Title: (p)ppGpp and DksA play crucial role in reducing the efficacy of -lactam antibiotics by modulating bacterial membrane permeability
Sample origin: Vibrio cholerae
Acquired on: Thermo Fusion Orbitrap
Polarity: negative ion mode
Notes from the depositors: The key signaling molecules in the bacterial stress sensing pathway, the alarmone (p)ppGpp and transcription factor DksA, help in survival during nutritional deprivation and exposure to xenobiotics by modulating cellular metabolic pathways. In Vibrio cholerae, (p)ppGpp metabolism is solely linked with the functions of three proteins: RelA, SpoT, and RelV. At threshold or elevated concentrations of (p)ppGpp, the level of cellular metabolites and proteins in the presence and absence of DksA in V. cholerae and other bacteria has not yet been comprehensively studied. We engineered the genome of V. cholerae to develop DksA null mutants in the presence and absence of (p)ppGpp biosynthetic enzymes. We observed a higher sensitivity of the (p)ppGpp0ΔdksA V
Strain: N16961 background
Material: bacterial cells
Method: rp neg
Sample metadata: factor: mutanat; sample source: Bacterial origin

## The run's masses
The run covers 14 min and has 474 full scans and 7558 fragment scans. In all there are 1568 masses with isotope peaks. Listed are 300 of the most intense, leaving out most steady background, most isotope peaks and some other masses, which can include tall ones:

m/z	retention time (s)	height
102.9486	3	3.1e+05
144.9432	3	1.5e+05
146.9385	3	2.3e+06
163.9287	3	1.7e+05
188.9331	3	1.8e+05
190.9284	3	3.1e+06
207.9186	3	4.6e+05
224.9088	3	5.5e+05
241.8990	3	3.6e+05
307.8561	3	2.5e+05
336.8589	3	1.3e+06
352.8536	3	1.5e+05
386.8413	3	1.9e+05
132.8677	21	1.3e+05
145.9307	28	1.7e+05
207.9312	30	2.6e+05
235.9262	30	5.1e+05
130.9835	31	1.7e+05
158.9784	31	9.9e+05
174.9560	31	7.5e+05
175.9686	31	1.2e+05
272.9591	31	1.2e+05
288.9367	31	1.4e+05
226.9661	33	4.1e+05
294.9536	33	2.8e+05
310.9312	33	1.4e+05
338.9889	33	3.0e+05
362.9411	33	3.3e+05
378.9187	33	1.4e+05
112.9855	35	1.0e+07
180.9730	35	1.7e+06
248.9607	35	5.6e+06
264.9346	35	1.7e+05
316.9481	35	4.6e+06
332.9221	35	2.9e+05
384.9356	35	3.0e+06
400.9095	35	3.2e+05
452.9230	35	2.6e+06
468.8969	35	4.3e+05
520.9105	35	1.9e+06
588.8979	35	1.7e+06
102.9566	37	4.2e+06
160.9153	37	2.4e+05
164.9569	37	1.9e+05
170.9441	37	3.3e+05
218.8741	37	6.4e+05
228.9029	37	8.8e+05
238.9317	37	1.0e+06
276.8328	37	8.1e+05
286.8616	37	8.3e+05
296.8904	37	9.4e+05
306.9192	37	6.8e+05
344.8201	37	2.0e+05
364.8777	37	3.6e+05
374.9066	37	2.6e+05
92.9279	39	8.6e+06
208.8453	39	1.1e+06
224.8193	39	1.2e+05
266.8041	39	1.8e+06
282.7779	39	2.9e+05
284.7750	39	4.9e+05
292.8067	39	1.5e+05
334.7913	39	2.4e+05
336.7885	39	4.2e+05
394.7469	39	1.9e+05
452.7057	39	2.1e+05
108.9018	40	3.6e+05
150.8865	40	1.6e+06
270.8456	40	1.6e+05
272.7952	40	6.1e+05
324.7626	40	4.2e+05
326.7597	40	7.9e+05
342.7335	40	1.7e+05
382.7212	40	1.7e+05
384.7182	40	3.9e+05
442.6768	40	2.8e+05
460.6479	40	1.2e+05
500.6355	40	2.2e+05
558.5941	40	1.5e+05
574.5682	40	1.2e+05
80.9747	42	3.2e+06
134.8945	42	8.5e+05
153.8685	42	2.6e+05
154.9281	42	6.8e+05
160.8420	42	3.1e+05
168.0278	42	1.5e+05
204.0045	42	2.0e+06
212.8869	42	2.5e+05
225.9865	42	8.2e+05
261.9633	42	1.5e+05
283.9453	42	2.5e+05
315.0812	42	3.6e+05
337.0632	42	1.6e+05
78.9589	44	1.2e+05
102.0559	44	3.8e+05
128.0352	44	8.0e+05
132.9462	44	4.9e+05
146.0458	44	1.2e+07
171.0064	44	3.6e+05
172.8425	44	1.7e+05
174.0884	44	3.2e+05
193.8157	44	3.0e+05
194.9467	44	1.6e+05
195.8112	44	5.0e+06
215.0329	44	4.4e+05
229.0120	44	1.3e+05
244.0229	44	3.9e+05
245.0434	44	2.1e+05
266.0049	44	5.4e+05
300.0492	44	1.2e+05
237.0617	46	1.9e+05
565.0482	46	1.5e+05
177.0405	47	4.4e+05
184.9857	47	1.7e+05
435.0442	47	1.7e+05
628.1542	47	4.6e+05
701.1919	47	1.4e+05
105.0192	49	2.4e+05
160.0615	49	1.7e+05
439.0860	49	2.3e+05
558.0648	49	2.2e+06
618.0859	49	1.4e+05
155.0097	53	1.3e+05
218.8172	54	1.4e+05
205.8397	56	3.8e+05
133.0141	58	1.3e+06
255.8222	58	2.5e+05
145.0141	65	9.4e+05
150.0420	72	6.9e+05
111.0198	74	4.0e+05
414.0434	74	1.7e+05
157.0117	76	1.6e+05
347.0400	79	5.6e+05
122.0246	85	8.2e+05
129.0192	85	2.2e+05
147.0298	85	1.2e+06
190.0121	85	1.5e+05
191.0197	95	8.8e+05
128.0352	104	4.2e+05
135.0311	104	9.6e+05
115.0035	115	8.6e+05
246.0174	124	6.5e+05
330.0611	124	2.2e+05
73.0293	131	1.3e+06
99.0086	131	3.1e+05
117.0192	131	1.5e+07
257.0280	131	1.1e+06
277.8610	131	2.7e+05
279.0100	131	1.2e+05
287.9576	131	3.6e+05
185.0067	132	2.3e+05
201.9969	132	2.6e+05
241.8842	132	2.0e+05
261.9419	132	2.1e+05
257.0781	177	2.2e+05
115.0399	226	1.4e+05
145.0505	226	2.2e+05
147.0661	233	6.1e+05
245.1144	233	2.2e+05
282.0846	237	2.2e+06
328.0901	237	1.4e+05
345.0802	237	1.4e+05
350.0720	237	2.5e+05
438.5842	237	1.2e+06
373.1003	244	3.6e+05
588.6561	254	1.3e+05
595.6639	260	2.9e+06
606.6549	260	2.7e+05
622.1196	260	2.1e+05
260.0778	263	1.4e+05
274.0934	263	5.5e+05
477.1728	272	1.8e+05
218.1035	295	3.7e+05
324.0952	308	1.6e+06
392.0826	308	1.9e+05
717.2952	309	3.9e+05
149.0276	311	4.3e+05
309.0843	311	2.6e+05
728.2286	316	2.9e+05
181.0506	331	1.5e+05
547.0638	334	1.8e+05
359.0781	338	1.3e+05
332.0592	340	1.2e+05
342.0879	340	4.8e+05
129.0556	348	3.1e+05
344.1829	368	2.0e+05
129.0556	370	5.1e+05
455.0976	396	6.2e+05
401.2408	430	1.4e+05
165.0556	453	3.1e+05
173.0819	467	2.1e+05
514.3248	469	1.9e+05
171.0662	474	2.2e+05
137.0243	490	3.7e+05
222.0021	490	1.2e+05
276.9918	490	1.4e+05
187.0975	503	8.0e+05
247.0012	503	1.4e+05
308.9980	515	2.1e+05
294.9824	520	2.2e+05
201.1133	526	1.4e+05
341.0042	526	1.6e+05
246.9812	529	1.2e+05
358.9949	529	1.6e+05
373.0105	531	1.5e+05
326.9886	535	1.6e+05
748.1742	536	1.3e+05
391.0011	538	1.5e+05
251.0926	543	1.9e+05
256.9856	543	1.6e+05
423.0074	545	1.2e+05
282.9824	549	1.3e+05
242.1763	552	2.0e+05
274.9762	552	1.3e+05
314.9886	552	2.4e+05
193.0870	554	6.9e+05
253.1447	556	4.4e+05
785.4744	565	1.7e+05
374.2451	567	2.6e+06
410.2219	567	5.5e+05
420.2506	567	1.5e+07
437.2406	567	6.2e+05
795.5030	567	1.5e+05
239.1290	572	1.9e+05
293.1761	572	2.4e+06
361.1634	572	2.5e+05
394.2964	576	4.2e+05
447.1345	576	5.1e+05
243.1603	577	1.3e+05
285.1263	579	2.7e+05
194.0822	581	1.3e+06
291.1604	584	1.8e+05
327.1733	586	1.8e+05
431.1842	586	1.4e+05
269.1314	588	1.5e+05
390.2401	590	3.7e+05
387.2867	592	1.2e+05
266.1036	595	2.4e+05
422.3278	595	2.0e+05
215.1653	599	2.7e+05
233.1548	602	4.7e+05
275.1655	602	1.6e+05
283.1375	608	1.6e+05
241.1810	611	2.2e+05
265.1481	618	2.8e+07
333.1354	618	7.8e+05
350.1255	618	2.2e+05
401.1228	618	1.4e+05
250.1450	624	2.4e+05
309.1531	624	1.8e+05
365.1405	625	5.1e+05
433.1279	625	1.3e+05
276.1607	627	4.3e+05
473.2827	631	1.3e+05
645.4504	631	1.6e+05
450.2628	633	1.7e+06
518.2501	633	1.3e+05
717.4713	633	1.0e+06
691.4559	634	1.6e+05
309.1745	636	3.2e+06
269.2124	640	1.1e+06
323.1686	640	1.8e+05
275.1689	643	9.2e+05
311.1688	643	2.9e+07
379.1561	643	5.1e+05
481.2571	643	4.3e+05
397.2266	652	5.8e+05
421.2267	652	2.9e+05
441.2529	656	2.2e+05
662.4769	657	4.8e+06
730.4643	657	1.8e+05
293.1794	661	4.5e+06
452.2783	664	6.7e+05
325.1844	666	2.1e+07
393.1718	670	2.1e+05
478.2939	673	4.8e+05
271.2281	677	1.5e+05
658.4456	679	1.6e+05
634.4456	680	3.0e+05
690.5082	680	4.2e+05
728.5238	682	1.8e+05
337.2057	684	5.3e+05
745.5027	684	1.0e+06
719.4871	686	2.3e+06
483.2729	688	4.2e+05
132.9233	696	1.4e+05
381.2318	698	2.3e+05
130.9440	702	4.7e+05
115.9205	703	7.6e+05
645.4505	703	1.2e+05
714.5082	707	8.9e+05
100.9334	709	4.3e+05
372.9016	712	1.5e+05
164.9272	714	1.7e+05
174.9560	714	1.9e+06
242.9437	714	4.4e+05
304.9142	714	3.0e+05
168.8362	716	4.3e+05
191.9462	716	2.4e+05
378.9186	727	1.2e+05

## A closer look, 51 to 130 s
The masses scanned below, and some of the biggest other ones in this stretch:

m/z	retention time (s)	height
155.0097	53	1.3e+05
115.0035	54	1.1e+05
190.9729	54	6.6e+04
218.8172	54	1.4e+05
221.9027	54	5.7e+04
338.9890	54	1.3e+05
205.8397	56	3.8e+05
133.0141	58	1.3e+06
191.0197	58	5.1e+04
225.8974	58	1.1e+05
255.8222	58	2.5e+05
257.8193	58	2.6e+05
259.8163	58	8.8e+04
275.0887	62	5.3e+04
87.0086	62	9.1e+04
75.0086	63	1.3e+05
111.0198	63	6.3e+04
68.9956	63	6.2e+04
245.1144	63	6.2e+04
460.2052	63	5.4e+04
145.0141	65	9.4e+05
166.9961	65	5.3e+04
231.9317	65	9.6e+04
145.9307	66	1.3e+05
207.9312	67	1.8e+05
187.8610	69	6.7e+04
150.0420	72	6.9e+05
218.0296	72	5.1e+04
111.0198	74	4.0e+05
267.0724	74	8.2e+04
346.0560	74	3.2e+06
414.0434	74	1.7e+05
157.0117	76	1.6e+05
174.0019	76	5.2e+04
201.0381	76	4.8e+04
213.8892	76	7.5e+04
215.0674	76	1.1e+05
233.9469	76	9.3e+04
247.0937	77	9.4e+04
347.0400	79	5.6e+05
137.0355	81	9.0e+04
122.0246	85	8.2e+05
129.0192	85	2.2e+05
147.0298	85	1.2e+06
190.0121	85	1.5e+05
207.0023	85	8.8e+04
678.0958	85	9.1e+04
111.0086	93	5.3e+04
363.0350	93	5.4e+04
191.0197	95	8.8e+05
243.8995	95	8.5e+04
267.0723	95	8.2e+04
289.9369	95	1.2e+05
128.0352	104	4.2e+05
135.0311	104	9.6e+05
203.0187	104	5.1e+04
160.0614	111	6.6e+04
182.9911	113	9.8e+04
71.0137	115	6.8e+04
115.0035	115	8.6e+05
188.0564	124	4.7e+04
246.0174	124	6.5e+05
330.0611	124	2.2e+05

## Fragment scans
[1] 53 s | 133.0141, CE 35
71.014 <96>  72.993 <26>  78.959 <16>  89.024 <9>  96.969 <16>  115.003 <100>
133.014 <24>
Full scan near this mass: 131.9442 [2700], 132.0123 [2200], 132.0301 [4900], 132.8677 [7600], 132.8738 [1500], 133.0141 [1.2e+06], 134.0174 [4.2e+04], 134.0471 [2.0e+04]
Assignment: Ion formula C4H5O5-; adduct and structure open. (p = 1.00)

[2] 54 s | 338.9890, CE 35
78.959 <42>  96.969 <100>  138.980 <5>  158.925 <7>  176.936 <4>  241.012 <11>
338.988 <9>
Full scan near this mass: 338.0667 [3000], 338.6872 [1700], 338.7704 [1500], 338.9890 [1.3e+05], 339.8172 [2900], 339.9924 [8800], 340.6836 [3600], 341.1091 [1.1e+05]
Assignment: C6H13O12P2-; most likely C6H14O12P2 as [M-H]-. No structure assigned. (p = 0.99) Class: Organooxygen compounds.

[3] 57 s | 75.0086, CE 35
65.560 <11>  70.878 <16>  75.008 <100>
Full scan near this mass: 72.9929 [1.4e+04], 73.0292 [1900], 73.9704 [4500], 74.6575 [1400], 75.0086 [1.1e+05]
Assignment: Ion formula C2H3O3-; adduct and structure open. A better scan would help confirm this.

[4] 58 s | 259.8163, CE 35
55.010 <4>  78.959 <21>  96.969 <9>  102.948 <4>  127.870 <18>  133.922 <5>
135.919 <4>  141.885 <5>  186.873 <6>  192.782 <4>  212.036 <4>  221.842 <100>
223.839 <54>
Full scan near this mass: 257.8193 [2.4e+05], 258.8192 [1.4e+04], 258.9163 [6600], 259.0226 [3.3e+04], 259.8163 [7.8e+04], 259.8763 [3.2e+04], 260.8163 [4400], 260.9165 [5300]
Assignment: Reads as inorganic or metal-containing ion. (p = 0.80)

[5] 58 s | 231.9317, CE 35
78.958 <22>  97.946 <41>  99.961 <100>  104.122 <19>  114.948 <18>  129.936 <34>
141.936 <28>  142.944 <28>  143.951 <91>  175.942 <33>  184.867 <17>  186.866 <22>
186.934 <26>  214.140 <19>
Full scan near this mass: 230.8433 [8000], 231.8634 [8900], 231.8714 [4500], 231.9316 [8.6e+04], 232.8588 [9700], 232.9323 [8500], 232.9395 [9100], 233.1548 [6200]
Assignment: Reads as inorganic or metal-containing ion. (p = 0.80)

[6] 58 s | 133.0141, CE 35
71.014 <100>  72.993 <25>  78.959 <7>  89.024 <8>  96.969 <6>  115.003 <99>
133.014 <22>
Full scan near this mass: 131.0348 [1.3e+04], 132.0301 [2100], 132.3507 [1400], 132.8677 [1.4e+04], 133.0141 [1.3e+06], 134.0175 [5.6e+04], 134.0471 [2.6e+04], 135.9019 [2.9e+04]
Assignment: Ion formula C4H5O5-; adduct and structure open. (p = 1.00)

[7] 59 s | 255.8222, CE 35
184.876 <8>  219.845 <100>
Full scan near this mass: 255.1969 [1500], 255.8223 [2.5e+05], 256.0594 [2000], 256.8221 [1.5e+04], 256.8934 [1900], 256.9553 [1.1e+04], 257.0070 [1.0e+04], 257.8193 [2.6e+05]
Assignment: Reads as inorganic or metal-containing ion. (p = 0.80)

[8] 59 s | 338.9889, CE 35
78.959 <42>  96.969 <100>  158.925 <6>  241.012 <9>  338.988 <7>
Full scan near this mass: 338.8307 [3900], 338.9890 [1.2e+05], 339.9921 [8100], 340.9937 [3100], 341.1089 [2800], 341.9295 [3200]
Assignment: C6H13O12P2-; most likely C6H14O12P2 as [M-H]-. No structure assigned. (p = 0.99) Class: Organooxygen compounds.

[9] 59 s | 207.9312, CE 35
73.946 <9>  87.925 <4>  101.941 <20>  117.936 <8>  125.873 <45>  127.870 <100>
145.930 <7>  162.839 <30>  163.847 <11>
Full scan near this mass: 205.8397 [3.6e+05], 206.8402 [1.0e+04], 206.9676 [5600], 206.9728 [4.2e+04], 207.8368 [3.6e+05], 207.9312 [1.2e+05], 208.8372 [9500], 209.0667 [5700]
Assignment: Reads as inorganic or metal-containing ion. (p = 0.80) The spectrum may be mixed.

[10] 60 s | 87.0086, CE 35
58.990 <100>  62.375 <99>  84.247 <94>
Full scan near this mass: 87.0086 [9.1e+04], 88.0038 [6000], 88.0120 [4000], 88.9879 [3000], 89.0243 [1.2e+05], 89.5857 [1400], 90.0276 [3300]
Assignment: Ion formula probably C3H3O3-. This ion alone may not settle the call. Much of the strong signal is not assigned to this ion.

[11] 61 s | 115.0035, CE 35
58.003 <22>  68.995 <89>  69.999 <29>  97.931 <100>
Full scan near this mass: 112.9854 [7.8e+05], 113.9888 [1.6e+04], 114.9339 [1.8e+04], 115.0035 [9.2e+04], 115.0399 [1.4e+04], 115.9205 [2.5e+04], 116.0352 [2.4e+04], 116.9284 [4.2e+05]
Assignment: Appears at about the same time as scan 1, which has this ion among its fragments, so it may be a piece broken off in the ion source. From this scan alone: Ion formula C4H3O4-; adduct and structure open. A better scan would help confirm this.

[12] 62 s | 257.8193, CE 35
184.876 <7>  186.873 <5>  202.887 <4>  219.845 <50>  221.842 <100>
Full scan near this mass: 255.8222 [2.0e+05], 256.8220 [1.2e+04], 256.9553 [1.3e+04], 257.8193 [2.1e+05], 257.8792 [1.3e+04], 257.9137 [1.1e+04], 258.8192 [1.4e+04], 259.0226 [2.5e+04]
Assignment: Reads as inorganic or metal-containing ion. (p = 0.80)

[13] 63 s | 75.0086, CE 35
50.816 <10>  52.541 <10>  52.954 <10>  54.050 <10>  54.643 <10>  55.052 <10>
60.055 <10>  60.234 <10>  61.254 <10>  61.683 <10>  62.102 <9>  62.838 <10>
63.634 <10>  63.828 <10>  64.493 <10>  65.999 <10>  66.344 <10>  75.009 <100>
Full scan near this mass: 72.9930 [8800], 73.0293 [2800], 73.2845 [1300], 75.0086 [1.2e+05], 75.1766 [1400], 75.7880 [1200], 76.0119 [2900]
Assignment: Ion formula C2H3O3-; adduct and structure open. A better scan would help confirm this.

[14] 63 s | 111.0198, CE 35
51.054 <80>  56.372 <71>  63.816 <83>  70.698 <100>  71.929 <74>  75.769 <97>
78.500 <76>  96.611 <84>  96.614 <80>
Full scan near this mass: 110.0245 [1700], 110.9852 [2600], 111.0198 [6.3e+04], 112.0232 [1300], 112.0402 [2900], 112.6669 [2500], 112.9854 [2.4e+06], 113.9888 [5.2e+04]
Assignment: Ion formula probably C4H3N2O2-. A better scan would help confirm this. Much of the strong signal is not assigned to this ion.

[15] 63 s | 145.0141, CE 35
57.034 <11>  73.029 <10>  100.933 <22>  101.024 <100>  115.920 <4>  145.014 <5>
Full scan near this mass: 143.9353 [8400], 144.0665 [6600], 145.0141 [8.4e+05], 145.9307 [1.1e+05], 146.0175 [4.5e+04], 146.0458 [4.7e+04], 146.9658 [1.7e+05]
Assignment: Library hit: Alpha-ketoglutaric acid; C5H6O5; [M-H]-; O=C(O)CCC(=O)C(=O)O. Compound class: Keto acids and derivatives.

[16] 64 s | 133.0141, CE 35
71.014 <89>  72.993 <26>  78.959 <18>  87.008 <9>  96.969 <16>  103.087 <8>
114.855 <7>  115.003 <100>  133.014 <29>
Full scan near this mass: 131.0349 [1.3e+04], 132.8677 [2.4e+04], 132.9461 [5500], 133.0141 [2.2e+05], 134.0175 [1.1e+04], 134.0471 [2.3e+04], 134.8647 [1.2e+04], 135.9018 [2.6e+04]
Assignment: Ion formula C4H5O5-; adduct and structure open. (p = 1.00)

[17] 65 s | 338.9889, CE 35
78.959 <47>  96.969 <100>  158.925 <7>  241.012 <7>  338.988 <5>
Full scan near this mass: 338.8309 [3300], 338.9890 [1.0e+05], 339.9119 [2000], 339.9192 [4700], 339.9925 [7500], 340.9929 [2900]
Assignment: C6H13O12P2-; most likely C6H14O12P2 as [M-H]-. No structure assigned. (p = 0.99) Class: Organooxygen compounds.

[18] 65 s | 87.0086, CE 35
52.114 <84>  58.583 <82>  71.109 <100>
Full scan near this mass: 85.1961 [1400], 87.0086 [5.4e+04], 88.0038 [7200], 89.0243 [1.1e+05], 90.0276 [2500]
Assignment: Ion formula probably C3H3O3-. This ion alone may not settle the call. Much of the strong signal is not assigned to this ion.

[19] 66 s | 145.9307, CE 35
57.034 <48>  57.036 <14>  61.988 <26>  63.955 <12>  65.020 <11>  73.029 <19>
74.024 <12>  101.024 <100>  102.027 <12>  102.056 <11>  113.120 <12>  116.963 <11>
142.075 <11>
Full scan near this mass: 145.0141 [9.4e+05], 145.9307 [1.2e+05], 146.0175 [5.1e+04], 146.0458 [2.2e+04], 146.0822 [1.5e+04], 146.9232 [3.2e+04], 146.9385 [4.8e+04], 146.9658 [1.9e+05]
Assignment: Reads as inorganic or metal-containing ion. A better scan would help confirm this. (p = 0.78)

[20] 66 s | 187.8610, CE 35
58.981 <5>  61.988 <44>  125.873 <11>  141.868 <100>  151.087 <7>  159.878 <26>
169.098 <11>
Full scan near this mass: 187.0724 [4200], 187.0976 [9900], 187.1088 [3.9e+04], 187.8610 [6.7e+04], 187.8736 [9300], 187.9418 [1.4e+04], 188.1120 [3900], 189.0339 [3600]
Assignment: Reads as inorganic or metal-containing ion. (p = 0.80)

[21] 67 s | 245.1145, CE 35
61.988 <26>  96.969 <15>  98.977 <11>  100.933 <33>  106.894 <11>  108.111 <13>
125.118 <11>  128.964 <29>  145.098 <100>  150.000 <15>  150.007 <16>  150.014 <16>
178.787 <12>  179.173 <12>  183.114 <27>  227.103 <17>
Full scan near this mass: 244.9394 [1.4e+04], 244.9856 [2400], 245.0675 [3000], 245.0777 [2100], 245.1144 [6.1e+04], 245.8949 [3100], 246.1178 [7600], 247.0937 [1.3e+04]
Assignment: Precursor loses H2O to 227.103. Ion formula probably C10H17N2O5-. Much of the strong signal is not assigned to this ion.

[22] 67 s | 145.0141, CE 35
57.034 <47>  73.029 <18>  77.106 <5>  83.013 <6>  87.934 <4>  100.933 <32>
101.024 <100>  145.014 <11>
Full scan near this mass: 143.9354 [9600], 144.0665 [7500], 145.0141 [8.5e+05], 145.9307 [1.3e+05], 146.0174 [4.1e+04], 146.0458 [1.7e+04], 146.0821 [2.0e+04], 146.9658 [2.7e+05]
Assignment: Precursor loses CO2 to 101.024. Tentatively Alpha-ketoglutaric acid, O=C(O)CCC(=O)C(=O)O (C5H6O5, [M-H]-). (p = 0.51).
Candidates for C5H6O5 [M-H]-, with the chance of each: Alpha-ketoglutaric acid, O=C(O)CCC(=O)C(=O)O 0.51; 2-formyl-2-methylpropanedioic acid, CC(C=O)(C(=O)O)C(=O)O 0.03; none of these 0.46

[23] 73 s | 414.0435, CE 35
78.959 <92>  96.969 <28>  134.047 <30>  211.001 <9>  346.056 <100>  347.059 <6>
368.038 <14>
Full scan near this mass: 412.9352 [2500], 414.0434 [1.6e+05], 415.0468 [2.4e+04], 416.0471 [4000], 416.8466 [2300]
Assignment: Ion formula C11H14N5NaO9P-; adduct and structure open. This ion alone may not settle the call. (p = 0.98)

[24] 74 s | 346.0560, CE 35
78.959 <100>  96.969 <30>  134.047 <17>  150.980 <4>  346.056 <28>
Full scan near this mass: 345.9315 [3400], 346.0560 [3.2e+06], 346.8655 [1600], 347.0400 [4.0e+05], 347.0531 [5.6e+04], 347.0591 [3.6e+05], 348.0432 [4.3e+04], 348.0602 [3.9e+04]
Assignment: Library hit: adenosine 5'-monophosphate; C10H14N5O7P; [M-H]-; Nc1ncnc2c1ncn2C1OC(COP(=O)(O)O)C(O)C1O. Could also be 3'-AMP (Nc1ncnc2c1ncn2C1OC(CO)C(OP(=O)(O)O)C1O). (Purine nucleotides)

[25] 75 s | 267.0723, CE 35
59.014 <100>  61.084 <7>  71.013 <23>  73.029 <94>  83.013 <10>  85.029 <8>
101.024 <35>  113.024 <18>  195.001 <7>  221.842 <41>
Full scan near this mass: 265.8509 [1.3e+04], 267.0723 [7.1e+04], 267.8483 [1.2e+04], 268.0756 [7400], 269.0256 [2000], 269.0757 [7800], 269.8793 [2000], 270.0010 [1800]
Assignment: Ion formula C9H15O9-; adduct and structure open. (p = 1.00)

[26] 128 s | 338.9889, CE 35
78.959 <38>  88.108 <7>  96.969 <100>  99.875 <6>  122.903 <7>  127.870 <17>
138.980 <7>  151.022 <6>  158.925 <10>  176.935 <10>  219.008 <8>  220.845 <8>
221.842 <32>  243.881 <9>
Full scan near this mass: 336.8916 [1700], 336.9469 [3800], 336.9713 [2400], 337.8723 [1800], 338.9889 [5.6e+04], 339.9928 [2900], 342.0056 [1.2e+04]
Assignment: Precursor loses C6H12O6 to 158.925. C6H13O12P2-; most likely C6H14O12P2 as [M-H]-. No structure assigned. A better scan would help confirm this. (p = 0.91).
Candidates for C6H14O12P2 [M-H]-, with the chance of each: Fructose 2,6-bisphosphate, O=P(O)(O)OCC1OC(CO)(OP(=O)(O)O)C(O)C1O 0.38; Fosfructose, O=P(O)(O)OCC1OC(O)(COP(=O)(O)O)C(O)C1O 0.14; Glucose-1,6-diphosphate, O=P(O)(O)OCC1OC(OP(=O)(O)O)C(O)C(O)C1O 0.13; 1,6-di-O-phosphono-fructose, O=C(COP(=O)(O)O)C(O)C(O)C(O)COP(=O)(O)O 0.06; none of these 0.29

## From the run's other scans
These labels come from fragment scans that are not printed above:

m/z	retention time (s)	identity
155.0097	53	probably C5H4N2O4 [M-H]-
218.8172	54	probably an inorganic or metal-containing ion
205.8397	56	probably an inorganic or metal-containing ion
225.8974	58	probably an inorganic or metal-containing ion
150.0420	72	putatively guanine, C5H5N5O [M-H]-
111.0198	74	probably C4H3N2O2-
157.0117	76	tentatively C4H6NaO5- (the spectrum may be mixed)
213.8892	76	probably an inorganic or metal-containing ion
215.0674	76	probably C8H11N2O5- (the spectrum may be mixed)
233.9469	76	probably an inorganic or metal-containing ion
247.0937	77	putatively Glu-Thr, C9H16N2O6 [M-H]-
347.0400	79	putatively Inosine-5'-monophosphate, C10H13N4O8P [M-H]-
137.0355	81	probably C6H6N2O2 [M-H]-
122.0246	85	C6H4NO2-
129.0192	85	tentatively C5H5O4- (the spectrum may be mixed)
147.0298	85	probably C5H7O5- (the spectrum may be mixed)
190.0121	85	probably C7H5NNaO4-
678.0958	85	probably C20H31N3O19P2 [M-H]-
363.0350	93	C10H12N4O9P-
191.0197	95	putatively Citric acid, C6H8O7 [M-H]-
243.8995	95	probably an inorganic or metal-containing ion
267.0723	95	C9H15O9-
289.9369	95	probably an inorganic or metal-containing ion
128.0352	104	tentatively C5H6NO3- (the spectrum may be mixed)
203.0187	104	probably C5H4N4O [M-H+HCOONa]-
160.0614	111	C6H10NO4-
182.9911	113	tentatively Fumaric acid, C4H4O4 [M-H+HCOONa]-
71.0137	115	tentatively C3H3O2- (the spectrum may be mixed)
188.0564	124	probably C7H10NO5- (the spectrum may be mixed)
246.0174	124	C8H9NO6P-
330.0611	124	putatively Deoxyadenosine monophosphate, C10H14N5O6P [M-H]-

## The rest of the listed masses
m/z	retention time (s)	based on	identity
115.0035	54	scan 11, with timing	C4H3O4-, probably an in-source fragment of the molecule that gives 133.0141 (C4H5O5-)
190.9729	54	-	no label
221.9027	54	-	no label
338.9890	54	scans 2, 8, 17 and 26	probably C6H14O12P2 [M-H]-
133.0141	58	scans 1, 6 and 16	C4H5O5-
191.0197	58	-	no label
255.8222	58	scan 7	probably an inorganic or metal-containing ion
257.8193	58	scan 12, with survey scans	probably an isotope peak of 255.8222
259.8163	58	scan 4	probably an inorganic or metal-containing ion
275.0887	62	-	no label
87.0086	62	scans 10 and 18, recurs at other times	tentatively C3H3O3- (the spectrum may be mixed) (perhaps background, or a peak's tail)
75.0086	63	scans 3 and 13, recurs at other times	probably C2H3O3- (perhaps background, or a peak's tail)
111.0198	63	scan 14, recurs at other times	tentatively C4H3N2O2- (the spectrum may be mixed) (perhaps background, or a peak's tail)
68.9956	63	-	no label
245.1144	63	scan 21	tentatively C10H17N2O5- (the spectrum may be mixed)
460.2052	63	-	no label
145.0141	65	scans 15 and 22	putatively Alpha-ketoglutaric acid, C5H6O5 [M-H]-
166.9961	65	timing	probably [M+Na-2H]- of the molecule that gives 145.0141 (putatively Alpha-ketoglutaric acid)
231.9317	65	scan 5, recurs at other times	probably an inorganic or metal-containing ion (perhaps background, or a peak's tail)
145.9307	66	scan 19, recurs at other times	probably an inorganic or metal-containing ion (perhaps background, or a peak's tail)
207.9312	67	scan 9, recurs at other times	probably an inorganic or metal-containing ion (perhaps background, or a peak's tail)
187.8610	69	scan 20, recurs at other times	probably an inorganic or metal-containing ion (perhaps background, or a peak's tail)
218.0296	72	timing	probably [M-H+HCOONa]- of the molecule that gives 150.0420 (putatively guanine)
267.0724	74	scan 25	C9H15O9-
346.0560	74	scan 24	putatively adenosine 5'-monophosphate or an isomer, C10H14N5O7P [M-H]-
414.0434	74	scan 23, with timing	probably [M-H+HCOONa]- of the molecule that gives 346.0560 (putatively adenosine 5'-monophosphate or an isomer)
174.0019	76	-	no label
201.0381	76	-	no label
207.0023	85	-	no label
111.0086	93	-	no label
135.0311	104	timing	probably [M-H]- of the molecule that gives 203.0187 (C5H4N4O)
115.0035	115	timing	probably [M-H]- of the molecule that gives 182.9911 (tentatively Fumaric acid)

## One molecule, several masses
- At 65 s, 2 masses probably come from one molecule, putatively Alpha-ketoglutaric acid (C5H6O5): 145.0141 [M-H]- and 166.9961 [M+Na-2H]-.
- At 72 s, 2 masses probably come from one molecule, putatively guanine (C5H5N5O): 150.0420 [M-H]- and 218.0296 [M-H+HCOONa]-.
- At 74 s, 2 masses probably come from one molecule, putatively adenosine 5'-monophosphate or an isomer (C10H14N5O7P): 346.0560 [M-H]- and 414.0434 [M-H+HCOONa]-.
- At 104 s, 2 masses probably come from one molecule, C5H4N4O: 203.0187 [M-H+HCOONa]- and 135.0311 [M-H]-.
- At 113 s, 2 masses probably come from one molecule, tentatively Fumaric acid (C4H4O4): 182.9911 [M-H+HCOONa]- and 115.0035 [M-H]-.